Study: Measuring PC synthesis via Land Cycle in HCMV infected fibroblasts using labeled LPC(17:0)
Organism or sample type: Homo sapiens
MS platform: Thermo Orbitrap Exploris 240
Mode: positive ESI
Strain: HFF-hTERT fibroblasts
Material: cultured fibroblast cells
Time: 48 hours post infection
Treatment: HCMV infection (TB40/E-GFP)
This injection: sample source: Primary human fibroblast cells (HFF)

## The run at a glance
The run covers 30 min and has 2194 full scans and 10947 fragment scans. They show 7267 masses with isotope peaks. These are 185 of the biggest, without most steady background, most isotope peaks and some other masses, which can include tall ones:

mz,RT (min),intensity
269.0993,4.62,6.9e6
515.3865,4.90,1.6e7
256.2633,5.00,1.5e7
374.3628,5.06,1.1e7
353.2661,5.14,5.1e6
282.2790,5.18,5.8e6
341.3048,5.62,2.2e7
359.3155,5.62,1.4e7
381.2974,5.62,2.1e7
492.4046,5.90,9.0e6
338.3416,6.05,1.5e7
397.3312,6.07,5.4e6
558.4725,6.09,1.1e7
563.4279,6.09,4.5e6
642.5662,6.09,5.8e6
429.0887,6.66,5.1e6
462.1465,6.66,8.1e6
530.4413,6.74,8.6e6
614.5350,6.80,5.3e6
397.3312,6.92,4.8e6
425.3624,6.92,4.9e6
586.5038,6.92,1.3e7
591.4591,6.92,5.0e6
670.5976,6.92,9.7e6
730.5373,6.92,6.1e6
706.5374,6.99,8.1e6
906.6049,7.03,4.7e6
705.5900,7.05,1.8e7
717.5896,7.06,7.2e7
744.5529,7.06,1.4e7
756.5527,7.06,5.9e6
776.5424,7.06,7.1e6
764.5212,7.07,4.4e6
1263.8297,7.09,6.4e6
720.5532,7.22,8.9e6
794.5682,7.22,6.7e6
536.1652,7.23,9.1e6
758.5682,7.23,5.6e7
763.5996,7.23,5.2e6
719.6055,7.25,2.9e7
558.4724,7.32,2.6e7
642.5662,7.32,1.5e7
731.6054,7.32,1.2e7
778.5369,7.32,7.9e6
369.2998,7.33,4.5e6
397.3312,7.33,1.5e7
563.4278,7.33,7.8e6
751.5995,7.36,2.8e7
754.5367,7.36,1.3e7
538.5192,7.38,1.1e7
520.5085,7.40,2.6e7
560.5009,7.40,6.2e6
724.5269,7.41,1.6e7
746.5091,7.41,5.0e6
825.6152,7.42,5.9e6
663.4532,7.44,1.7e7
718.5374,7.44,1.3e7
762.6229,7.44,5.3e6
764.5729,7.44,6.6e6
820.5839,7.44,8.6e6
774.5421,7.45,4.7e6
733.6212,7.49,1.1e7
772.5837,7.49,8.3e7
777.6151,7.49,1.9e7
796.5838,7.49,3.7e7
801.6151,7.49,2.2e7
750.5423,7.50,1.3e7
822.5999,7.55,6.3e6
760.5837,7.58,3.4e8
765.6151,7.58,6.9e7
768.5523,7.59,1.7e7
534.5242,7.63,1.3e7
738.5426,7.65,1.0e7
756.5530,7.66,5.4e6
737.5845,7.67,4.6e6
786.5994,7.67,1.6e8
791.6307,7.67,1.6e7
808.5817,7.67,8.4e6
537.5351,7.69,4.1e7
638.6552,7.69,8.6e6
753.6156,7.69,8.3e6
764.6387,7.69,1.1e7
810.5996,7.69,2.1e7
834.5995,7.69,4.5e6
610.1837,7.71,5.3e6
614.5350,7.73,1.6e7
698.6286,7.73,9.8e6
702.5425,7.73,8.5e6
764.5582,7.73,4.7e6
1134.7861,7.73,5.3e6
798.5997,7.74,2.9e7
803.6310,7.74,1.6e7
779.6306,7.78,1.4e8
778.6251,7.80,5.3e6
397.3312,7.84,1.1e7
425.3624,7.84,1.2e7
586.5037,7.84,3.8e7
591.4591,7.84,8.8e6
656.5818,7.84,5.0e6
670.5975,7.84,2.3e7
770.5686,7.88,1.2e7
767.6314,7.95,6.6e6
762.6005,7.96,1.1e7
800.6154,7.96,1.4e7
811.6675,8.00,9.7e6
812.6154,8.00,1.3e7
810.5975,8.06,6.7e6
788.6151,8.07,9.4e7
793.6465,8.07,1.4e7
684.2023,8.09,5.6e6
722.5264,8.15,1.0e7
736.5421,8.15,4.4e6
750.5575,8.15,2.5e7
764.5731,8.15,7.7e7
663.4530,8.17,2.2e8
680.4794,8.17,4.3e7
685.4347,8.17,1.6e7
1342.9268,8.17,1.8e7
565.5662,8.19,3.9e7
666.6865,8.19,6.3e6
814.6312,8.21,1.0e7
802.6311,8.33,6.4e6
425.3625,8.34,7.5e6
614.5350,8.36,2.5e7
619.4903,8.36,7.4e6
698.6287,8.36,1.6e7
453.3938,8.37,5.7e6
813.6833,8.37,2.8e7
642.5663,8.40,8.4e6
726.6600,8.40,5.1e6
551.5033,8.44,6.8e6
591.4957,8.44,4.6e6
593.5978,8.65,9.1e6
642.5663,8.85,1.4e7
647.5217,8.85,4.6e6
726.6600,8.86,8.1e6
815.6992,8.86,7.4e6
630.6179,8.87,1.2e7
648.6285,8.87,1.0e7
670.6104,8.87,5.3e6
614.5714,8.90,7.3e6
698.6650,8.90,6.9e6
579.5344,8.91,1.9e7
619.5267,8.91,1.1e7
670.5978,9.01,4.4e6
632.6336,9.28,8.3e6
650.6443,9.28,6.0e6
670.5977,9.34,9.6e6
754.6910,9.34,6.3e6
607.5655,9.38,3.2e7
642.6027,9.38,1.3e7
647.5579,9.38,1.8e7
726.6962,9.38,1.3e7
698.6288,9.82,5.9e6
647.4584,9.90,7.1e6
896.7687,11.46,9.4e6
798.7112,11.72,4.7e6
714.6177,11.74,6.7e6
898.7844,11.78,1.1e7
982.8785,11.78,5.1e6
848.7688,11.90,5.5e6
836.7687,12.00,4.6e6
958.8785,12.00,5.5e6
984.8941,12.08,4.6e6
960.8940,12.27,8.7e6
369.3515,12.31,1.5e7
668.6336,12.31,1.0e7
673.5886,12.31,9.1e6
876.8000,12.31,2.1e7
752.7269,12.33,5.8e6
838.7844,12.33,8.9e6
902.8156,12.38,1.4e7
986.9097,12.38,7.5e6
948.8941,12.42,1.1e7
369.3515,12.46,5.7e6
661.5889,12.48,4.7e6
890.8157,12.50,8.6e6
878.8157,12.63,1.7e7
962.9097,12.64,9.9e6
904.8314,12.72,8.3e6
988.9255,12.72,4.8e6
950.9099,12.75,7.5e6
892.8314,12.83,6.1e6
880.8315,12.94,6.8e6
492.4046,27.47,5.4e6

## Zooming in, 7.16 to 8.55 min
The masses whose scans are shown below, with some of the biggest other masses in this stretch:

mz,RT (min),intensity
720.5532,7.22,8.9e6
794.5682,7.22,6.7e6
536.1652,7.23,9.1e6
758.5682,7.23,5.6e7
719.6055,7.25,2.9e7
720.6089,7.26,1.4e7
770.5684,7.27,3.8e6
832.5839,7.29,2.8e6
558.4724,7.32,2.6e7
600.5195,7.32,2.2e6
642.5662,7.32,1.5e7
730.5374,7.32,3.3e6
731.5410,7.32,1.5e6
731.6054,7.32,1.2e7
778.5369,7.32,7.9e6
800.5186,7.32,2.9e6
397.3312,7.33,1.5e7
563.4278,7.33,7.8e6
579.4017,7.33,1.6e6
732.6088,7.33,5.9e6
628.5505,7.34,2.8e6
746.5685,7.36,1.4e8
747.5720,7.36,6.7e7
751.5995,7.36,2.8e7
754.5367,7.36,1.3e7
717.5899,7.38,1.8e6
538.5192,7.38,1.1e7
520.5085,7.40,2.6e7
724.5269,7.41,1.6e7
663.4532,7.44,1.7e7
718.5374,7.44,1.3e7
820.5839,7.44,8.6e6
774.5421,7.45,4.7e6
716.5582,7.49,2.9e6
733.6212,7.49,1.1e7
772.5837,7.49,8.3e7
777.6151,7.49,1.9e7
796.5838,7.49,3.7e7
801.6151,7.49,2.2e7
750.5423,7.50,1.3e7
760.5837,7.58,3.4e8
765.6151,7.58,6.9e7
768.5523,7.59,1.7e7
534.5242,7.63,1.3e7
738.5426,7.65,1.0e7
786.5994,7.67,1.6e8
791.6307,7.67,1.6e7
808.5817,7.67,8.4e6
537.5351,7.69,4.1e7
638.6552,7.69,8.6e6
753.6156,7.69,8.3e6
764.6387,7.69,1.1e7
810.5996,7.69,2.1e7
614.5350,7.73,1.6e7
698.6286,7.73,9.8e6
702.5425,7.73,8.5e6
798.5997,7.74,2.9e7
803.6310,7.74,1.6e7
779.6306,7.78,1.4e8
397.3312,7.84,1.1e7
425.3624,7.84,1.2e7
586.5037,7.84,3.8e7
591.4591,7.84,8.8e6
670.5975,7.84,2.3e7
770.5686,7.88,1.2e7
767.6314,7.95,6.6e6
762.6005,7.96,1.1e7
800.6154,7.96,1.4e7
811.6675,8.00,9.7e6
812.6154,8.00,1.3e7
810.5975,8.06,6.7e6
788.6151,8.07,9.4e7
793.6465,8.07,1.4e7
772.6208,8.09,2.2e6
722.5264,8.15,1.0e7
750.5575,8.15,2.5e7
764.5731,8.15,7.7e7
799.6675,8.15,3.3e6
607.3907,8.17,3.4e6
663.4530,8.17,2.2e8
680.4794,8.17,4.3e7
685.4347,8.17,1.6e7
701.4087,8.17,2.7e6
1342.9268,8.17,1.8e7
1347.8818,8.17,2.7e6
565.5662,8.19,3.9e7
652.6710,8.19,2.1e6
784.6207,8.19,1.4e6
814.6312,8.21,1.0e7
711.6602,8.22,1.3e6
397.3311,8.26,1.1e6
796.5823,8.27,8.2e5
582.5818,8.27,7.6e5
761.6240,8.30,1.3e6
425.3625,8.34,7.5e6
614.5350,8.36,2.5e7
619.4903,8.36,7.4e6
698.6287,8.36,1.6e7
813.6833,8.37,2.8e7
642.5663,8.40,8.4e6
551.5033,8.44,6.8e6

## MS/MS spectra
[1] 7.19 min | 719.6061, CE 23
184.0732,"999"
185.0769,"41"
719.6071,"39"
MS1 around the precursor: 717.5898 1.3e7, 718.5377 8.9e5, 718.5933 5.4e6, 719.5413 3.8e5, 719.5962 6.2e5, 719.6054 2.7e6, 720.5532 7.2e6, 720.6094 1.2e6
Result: [M+H]+ of SM 35:0;O2, C40H83N2O6P. (p = 0.98).
Annotated peaks:
- 719.6071: C40H84N2O6P+ precursor
- 184.0732: C5H15NO4P+

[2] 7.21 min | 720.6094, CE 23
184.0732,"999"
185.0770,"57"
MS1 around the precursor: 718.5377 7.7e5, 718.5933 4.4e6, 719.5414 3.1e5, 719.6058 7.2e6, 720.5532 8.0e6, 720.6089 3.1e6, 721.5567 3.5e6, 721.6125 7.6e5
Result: [M+H]+ of SM 35:0;O2, C40H83N2O6P. The selected precursor is its M+1 isotope peak. (p = 0.91) The spectrum may be mixed.

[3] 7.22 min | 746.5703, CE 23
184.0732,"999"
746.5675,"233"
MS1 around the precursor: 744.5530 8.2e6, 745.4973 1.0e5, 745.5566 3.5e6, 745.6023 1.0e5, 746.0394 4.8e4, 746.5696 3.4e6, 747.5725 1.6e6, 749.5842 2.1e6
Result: [M+H]+ of PC 33:1, C41H80NO8P. (p = 0.97).
Annotated peaks:
- 746.5675: C41H81NO8P+ precursor
- 184.0732: C5H15NO4P+

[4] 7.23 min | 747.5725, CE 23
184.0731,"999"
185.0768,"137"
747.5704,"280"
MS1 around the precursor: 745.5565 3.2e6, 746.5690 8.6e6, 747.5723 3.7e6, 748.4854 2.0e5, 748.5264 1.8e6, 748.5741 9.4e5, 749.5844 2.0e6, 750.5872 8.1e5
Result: [M+H]+ of PC 33:1, C41H80NO8P. The selected precursor is its M+1 isotope peak. (p = 0.90)

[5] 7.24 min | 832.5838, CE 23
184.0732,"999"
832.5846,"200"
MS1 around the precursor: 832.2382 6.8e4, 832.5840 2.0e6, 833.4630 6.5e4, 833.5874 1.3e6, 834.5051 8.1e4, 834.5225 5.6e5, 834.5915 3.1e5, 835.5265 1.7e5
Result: Likely formula C48H82NO8P ([M+H]+, ion C48H83NO8P+). (p = 0.98).
Annotated peaks:
- 832.5846: C48H83NO8P+ precursor
- 184.0732: C5H15NO4P+

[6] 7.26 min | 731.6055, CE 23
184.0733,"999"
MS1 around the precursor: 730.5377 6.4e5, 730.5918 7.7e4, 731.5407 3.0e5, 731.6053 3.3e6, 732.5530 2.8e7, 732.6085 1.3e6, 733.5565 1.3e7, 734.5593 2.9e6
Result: The ion is C41H84N2O6P+. (p = 1.00).
Annotated peaks:
- 184.0733: C5H15NO4P+

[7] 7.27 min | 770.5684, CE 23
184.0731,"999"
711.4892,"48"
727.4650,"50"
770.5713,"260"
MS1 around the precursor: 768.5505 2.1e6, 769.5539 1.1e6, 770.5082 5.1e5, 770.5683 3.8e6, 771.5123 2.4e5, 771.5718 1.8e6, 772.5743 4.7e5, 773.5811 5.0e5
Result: The ion is C43H81NO8P+. (p = 0.94).
Annotated peaks:
- 770.5713: C43H81NO8P+ precursor
- 184.0731: C5H15NO4P+

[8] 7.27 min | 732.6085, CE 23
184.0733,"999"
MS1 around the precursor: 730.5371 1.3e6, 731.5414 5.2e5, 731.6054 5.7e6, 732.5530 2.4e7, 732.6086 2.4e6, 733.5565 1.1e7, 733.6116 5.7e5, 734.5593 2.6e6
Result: The ion is C41H84N2O6P+. The selected precursor is its M+1 isotope peak. (p = 0.98) The spectrum may be mixed.

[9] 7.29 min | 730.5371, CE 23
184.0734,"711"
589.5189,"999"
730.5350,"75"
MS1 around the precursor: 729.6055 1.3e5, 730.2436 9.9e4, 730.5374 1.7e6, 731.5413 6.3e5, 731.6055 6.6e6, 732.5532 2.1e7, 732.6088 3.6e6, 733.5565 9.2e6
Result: The ion is C40H77NO8P+. (p = 0.99).
Annotated peaks:
- 730.5350: C40H77NO8P+ precursor
- 589.5189: C38H69O4+
- 184.0734: C5H15NO4P+

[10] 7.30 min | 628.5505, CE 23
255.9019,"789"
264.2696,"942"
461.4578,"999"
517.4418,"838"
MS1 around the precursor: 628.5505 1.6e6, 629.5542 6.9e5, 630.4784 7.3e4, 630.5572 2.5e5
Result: Best ion formula, uncertain: C37H74NO6+. This scan alone may not settle the call.

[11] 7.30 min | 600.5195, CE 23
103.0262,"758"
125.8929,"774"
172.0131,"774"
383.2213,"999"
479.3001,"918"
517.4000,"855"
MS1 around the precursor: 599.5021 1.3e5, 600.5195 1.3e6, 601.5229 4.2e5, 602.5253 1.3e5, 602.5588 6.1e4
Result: The ion is C35H70NO6+. This scan alone may not settle the call.

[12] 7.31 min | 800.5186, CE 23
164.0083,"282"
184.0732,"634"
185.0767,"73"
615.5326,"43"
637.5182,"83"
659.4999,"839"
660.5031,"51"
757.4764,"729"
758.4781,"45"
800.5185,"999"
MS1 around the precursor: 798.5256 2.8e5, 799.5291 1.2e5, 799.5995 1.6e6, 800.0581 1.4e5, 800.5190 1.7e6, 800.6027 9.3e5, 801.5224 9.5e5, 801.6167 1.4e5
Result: The ion is C44H76NNaO8P+. (p = 0.95).
Annotated peaks:
- 800.5185: C44H76NNaO8P+ precursor
- 757.4764: C42H71NaO8P+ (loss of C2H5N)
- 659.4999: C42H68NaO4+
- 164.0083: C2H8NNaO4P+

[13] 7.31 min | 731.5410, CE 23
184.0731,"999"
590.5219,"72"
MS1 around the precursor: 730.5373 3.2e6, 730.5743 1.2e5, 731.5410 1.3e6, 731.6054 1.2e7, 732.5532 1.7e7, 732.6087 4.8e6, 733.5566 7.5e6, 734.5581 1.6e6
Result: The ion is C40H77NO8P+. The selected precursor is its M+1 isotope peak. (p = 0.97) The spectrum may be mixed.

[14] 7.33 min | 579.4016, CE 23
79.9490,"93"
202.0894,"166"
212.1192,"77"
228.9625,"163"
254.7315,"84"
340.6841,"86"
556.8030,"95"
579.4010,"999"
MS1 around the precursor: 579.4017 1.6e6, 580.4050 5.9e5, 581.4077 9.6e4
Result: Best ion formula, uncertain: C32H60KO6+. Another ion of the same compound would help confirm this.

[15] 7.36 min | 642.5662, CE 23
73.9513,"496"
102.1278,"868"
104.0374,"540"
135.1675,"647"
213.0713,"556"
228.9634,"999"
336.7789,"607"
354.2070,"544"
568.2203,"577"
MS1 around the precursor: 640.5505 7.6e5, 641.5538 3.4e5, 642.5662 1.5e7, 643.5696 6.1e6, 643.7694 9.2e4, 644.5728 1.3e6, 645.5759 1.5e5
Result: The ion is C38H76NO6+. This scan alone may not settle the call. Some main peaks are unassigned, so the spectrum may be mixed.

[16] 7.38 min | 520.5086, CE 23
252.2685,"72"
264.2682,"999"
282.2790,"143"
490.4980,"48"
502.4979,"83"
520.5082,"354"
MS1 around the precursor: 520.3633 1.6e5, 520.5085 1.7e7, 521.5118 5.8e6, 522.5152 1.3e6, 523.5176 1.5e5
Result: The ion is C34H66NO2+. (p = 1.00). Class: Sphingolipids.
Annotated peaks:
- 520.5082: C34H66NO2+ precursor
- 502.4979: C34H64NO+ (loss of H2O)
- 490.4980: C33H64NO+ (loss of CH2O)
- 282.2790: C18H36NO+
- 264.2682: C18H34N+
- 252.2685: C17H34N+

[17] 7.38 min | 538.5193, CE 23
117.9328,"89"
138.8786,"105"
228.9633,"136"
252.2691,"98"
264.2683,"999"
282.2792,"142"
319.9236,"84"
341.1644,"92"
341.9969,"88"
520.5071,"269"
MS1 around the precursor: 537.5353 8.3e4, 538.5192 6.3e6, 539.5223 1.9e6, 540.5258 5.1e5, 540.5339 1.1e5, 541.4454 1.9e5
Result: Fragments are those of a ceramide. Mass fits Cer 18:1;O2/16:0, C34H67NO3, as [M+H]+. Double-bond positions are not determined.
Annotated peaks:
- 520.5071: C34H66NO2+ (loss of H2O)
- 282.2792: C18H36NO+
- 264.2683: C18H34N+
- 252.2691: C17H34N+

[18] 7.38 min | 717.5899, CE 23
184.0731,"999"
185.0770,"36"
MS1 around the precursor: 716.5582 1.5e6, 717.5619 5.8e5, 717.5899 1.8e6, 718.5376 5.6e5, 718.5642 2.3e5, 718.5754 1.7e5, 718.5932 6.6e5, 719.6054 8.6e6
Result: Likely formula C40H81N2O6P ([M+H]+, ion C40H82N2O6P+). (p = 0.95).
Annotated peaks:
- 184.0731: C5H15NO4P+

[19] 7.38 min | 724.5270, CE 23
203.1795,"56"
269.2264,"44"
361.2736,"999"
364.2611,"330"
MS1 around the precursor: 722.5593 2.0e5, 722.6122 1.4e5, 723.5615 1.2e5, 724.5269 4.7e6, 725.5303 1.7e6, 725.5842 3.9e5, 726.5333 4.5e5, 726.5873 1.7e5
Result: The ion is C41H75NO7P+. (p = 1.00). Class: Glycerophospholipids.
Annotated peaks:
- 364.2611: C18H39NO4P+
- 361.2736: C23H37O3+
- 269.2264: C20H29+
- 203.1795: C15H23+

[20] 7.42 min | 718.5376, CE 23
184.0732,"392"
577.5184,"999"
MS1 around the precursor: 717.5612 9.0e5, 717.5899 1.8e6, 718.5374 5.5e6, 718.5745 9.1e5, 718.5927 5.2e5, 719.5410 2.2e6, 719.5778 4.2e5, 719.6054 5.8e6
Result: The ion is C39H77NO8P+. (p = 1.00).
Annotated peaks:
- 577.5184: C37H69O4+
- 184.0732: C5H15NO4P+

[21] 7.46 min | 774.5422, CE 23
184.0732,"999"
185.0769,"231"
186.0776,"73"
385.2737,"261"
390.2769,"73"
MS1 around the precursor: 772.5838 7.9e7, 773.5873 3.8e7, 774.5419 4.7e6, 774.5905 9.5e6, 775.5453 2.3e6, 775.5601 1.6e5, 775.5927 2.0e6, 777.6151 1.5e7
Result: The ion is C45H77NO7P+. (p = 0.99).
Annotated peaks:
- 390.2769: C20H41NO4P+
- 385.2737: C25H37O3+
- 184.0732: C5H15NO4P+

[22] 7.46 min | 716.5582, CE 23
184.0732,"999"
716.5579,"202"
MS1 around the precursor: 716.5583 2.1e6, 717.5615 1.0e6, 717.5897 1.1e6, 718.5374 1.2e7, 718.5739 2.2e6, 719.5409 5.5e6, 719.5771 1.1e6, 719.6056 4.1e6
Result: Likely formula C40H78NO7P ([M+H]+, ion C40H79NO7P+). (p = 0.98).
Annotated peaks:
- 716.5579: C40H79NO7P+ precursor
- 184.0732: C5H15NO4P+

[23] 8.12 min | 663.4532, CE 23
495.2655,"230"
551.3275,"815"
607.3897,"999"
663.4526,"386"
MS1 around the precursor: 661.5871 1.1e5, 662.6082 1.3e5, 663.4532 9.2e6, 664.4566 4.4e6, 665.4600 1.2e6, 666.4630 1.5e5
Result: Likely Tris(2,4-di-tert-butylphenyl)phosphate, CC(C)(C)c1ccc(OP(=O)(Oc2ccc(C(C)(C)C)cc2C(C)(C)C)Oc2ccc(C(C)(C)C)cc2C(C)(C)C)c(C(C)(C)C)c1 (C42H63O4P, [M+H]+). (p = 0.78). Class: Organic phosphoric acids and derivatives.
Annotated peaks:
- 663.4526: C42H64O4P+ precursor
- 607.3897: C38H56O4P+ (loss of C4H8)
- 551.3275: C34H48O4P+
- 495.2655: C30H40O4P+
Chance of each structure for C42H63O4P [M+H]+:
- Tris(2,4-di-tert-butylphenyl)phosphate, CC(C)(C)c1ccc(OP(=O)(Oc2ccc(C(C)(C)C)cc2C(C)(C)C)Oc2ccc(C(C)(C)C)cc2C(C)(C)C)c(C(C)(C)C)c1 (0.78)
- not listed (0.22)

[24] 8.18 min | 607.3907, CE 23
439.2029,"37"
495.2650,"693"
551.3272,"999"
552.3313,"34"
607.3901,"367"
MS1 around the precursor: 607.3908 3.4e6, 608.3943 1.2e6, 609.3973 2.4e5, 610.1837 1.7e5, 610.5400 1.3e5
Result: Appears at about the same time as scan 23, which has this ion among its fragments, so it may be a piece formed before the scan. From this scan alone: Likely formula C38H55O4P ([M+H]+, ion C38H56O4P+). (p = 0.87).
Annotated peaks:
- 607.3901: C38H56O4P+ precursor
- 551.3272: C34H48O4P+ (loss of C4H8)
- 495.2650: C30H40O4P+
Chance of each structure for C38H55O4P [M+H]+:
- CC(C)(C)c1ccc(OP(=O)(Oc2ccc(C(C)(C)C)cc2C(C)(C)C)Oc2ccc(C(C)(C)C)cc2C(C)(C)C)cc1 (in silico) (0.17)
- (2-tert-butylphenyl) bis(2,4-ditert-butylphenyl) phosphate, CC(C)(C)c1ccc(OP(=O)(Oc2ccccc2C(C)(C)C)Oc2ccc(C(C)(C)C)cc2C(C)(C)C)c(C(C)(C)C)c1 (0.03)
- not listed (0.80)

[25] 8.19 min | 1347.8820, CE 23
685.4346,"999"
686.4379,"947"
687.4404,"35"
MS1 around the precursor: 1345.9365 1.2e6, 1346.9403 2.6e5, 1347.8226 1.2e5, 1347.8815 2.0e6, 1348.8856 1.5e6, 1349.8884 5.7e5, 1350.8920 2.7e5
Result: Appears at about the same time as scan 23, and the two masses fit one molecule, C42H63O4P, as [M+H]+ there and [2M+Na]+ here. So this ion is probably C84H126NaO8P2+.

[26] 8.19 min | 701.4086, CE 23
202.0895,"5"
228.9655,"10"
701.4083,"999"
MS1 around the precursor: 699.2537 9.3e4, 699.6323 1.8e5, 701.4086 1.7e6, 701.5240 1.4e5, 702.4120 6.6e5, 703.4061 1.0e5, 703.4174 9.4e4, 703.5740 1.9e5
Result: Elutes with scan 23, and the two masses fit one molecule, C42H63O4P, as [M+H]+ there and [M+K]+ here. The ion is then C42H63KO4P+.

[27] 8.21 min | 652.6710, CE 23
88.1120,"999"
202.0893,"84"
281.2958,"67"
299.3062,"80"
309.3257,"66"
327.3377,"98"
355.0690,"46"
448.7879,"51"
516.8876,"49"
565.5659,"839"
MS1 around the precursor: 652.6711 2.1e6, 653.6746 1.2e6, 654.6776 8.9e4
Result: Candidate ion formulas, none certain: C41H86N3O2+, score 0.65. Assuming C41H86N3O2+: fragments: 565.5659 C36H73N2O2+, 327.3377 C20H43N2O+, 309.3257 C20H41N2+, 299.3062 C18H39N2O+, 281.2958 C18H37N2+, 88.1120 C5H14N+. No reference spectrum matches.

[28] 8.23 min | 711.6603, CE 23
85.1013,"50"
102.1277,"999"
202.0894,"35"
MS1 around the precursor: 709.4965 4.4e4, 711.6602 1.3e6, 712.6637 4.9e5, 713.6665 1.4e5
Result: Best ion formula, uncertain: C43H87N2O5+. (p = 0.51).
Annotated peaks:
- 102.1277: C6H16N+
- 85.1013: C6H13+

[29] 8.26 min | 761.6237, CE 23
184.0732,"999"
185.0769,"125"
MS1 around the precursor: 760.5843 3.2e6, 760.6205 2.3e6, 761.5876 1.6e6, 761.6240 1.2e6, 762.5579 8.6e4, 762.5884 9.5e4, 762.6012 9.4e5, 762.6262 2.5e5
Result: Likely the lipid PC O-35:1 (C43H86NO7P, [M+H]+). The selected precursor is its M+1 isotope peak. (p = 0.86) The spectrum may be mixed.

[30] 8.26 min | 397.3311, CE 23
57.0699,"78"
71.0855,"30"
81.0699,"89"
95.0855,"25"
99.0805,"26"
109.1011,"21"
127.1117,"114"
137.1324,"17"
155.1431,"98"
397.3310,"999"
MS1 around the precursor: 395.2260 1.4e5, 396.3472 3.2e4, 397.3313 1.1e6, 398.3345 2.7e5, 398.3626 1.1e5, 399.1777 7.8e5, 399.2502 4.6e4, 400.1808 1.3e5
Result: The ion is C24H45O4+. May be an in-source fragment. (p = 0.99).
Annotated peaks:
- 397.3310: C24H45O4+ precursor
- 155.1431: C10H19O+
- 137.1324: C10H17+
- 127.1117: C8H15O+
- 109.1011: C8H13+
- 99.0805: C6H11O+
- 95.0855: C7H11+
- 81.0699: C6H9+
- 71.0855: C5H11+
- 57.0699: C4H9+

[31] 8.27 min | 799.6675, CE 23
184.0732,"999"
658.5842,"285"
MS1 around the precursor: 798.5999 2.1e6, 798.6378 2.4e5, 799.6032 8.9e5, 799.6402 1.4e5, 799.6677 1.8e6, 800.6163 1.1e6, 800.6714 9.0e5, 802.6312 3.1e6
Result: Fragments are those of a sphingomyelin. Mass fits SM 41:2;O2, C46H91N2O6P, as [M+H]+.
Annotated peaks:
- 184.0732: C5H15NO4P+

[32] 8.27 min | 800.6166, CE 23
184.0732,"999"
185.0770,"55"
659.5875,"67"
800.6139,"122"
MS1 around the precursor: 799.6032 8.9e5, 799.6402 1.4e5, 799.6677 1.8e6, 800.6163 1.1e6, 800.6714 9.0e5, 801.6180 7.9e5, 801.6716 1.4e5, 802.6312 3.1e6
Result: The ion is C45H87NO8P+. (p = 1.00).
Annotated peaks:
- 800.6139: C45H87NO8P+ precursor
- 184.0732: C5H15NO4P+

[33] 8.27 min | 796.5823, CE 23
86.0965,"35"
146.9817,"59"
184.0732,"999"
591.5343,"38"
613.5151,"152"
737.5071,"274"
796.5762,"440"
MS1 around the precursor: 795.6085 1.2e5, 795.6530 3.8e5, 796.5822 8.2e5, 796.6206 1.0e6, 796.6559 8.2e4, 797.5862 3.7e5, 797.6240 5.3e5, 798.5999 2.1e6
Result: Best ion formula, uncertain: C45H83NO8P+.
Annotated peaks:
- 796.5762: C45H83NO8P+ precursor
- 184.0732: C5H15NO4P+

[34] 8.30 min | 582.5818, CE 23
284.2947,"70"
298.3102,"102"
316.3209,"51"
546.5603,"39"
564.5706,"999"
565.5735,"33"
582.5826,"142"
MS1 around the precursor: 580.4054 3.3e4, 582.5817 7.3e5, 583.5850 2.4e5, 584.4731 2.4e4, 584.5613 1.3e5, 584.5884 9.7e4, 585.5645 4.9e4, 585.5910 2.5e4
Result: Tentatively the lipid Cer 37:0;O2 (C37H75NO3, [M+H]+). (p = 0.55).
Annotated peaks:
- 582.5826: C37H76NO3+ precursor
- 564.5706: C37H74NO2+ (loss of H2O)
- 316.3209: C19H42NO2+
- 298.3102: C19H40NO+
- 284.2947: C18H38NO+

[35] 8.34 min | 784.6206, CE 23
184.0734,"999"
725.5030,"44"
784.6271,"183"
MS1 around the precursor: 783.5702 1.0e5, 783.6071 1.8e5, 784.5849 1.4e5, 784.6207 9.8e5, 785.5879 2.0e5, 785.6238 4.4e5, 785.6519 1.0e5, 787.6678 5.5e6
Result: The ion is C45H87NO7P+. (p = 0.98).
Annotated peaks:
- 784.6271: C45H87NO7P+ precursor
- 184.0734: C5H15NO4P+

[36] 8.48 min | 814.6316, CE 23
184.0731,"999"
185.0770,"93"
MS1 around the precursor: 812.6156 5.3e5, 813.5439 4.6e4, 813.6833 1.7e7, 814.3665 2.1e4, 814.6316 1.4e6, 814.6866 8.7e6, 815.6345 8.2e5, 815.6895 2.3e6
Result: Likely formula C46H88NO8P ([M+H]+, ion C46H89NO8P+). (p = 1.00).
Annotated peaks:
- 184.0731: C5H15NO4P+

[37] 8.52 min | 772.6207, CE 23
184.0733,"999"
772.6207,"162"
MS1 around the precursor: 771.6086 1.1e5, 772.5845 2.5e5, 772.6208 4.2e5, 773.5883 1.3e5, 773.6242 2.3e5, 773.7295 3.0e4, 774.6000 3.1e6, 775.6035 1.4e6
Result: Likely the lipid PC O-36:2 (C44H86NO7P, [M+H]+). (p = 0.75).
Annotated peaks:
- 772.6207: C44H87NO7P+ precursor
- 184.0733: C5H15NO4P+

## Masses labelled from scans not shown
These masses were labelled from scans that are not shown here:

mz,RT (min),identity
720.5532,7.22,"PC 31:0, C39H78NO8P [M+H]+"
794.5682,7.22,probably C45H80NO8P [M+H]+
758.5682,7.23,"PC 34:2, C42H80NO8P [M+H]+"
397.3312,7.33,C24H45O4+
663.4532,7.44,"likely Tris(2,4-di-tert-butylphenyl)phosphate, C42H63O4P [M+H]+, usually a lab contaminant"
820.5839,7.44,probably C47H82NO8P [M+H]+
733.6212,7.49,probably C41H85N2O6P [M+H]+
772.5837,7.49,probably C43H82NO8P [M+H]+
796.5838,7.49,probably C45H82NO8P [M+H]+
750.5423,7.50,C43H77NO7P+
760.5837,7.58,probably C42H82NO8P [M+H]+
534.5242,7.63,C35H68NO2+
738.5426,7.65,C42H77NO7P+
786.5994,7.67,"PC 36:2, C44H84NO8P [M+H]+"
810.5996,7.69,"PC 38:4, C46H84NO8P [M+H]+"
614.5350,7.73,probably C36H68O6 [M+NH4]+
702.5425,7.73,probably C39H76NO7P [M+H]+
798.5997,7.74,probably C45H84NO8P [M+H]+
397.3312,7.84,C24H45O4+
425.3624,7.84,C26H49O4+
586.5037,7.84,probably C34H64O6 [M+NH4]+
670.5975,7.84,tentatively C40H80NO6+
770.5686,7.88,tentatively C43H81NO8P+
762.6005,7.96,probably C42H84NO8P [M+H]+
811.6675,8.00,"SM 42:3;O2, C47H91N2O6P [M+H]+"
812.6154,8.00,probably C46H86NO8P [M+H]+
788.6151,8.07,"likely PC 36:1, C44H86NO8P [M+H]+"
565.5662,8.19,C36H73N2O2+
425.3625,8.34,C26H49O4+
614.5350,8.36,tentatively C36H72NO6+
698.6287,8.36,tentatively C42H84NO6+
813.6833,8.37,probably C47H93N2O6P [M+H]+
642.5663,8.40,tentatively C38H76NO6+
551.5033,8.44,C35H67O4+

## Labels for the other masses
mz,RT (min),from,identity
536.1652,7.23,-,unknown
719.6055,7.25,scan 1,"SM 35:0;O2, C40H83N2O6P [M+H]+"
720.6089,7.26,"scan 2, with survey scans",probably an isotope peak of 719.6055
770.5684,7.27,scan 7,C43H81NO8P+
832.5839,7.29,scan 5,probably C48H82NO8P [M+H]+
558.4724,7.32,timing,probably [M+NH4]+ of the molecule that gives 579.4017 (tentatively C32H60O6)
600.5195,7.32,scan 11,probably C35H70NO6+
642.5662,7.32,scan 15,probably C38H76NO6+ (the spectrum may be mixed)
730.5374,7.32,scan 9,C40H77NO8P+
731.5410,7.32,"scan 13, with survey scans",probably an isotope peak of 730.5374
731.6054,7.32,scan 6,C41H84N2O6P+
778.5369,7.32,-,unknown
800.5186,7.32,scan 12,C44H76NNaO8P+
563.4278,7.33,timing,probably [M+Na]+ of the molecule that gives 579.4017 (tentatively C32H60O6)
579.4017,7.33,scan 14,"tentatively C32H60KO6+, which with 563.4278 and 558.4724 fits [M+K]+ of C32H60O6"
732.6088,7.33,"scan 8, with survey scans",probably an isotope peak of 731.6054
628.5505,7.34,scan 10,tentatively C37H74NO6+
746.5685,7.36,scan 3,"PC 33:1, C41H80NO8P [M+H]+"
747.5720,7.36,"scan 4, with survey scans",probably an isotope peak of 746.5685
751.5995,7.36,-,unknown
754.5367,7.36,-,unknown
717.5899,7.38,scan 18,probably C40H81N2O6P [M+H]+
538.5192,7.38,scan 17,"Cer 18:1;O2/16:0, C34H67NO3 [M+H]+"
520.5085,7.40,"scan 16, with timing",probably [M+H-H2O]+ of the molecule that gives 538.5192 (Cer 18:1;O2/16:0)
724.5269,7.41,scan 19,C41H75NO7P+
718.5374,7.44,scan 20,C39H77NO8P+
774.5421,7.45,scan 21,C45H77NO7P+
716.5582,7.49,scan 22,probably C40H78NO7P [M+H]+
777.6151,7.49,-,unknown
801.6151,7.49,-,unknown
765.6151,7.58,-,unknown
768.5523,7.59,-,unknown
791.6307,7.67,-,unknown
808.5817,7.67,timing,probably [M+Na]+ of the molecule that gives 786.5994 (PC 36:2)
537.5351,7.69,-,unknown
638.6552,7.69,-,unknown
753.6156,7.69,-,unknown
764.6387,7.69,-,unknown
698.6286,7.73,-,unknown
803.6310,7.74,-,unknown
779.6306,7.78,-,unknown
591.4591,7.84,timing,probably [M+Na]+ of the molecule that gives 586.5037 (C34H64O6)
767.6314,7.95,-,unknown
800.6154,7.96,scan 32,C45H87NO8P+
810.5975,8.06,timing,probably [M+Na]+ of the molecule that gives 788.6151 (likely PC 36:1)
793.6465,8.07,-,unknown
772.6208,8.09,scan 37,"likely PC O-36:2, C44H86NO7P [M+H]+"
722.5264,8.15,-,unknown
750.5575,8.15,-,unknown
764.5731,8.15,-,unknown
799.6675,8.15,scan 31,"SM 41:2;O2, C46H91N2O6P [M+H]+"
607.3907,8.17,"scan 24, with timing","C38H56O4P+, probably an in-source fragment of the molecule that gives 663.4530 (likely Tris(2,4-di-tert-butylphenyl)phosphate), usually a lab contaminant"
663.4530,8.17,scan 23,"likely Tris(2,4-di-tert-butylphenyl)phosphate, C42H63O4P [M+H]+, usually a lab contaminant"
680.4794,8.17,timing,"probably [M+NH4]+ of the molecule that gives 663.4530 (likely Tris(2,4-di-tert-butylphenyl)phosphate), usually a lab contaminant"
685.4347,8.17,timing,"probably [M+Na]+ of the molecule that gives 663.4530 (likely Tris(2,4-di-tert-butylphenyl)phosphate), usually a lab contaminant"
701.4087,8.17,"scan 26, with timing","probably [M+K]+ of the molecule that gives 663.4530 (likely Tris(2,4-di-tert-butylphenyl)phosphate), usually a lab contaminant"
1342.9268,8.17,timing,"probably [2M+NH4]+ of the molecule that gives 663.4530 (likely Tris(2,4-di-tert-butylphenyl)phosphate), usually a lab contaminant"
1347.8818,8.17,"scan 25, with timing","probably [2M+Na]+ of the molecule that gives 663.4530 (likely Tris(2,4-di-tert-butylphenyl)phosphate), usually a lab contaminant"
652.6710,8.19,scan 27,unknown
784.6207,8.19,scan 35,C45H87NO7P+
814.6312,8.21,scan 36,probably C46H88NO8P [M+H]+
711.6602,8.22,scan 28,tentatively C43H87N2O5+
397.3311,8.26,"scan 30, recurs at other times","C24H45O4+ (perhaps background, or a peak's tail)"
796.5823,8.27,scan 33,tentatively C45H83NO8P+
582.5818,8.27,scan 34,"tentatively Cer 37:0;O2, C37H75NO3 [M+H]+"
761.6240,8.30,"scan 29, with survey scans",probably an isotope peak of 760.6206
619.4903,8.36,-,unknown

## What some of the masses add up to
- At 7.33 min, 3 masses probably come from one molecule, C32H60O6: 579.4017 [M+K]+, 563.4278 [M+Na]+ and 558.4724 [M+NH4]+.
- At 7.38 min, 2 masses probably come from one molecule, Cer 18:1;O2/16:0 (C34H67NO3): 538.5192 [M+H]+ and 520.5085 [M+H-H2O]+.
- At 7.67 min, 2 masses probably come from one molecule, PC 36:2 (C44H84NO8P): 786.5994 [M+H]+ and 808.5817 [M+Na]+.
- At 7.84 min, 2 masses probably come from one molecule, C34H64O6: 586.5037 [M+NH4]+ and 591.4591 [M+Na]+.
- At 8.07 min, 2 masses probably come from one molecule, likely PC 36:1 (C44H86NO8P): 788.6151 [M+H]+ and 810.5975 [M+Na]+.
- At 8.17 min, 7 masses probably come from one molecule, likely Tris(2,4-di-tert-butylphenyl)phosphate (C42H63O4P), usually a lab contaminant: 663.4530 [M+H]+, 685.4347 [M+Na]+, 680.4794 [M+NH4]+, 701.4087 [M+K]+, 1347.8818 [2M+Na]+, 1342.9268 [2M+NH4]+ and 607.3907 fragment.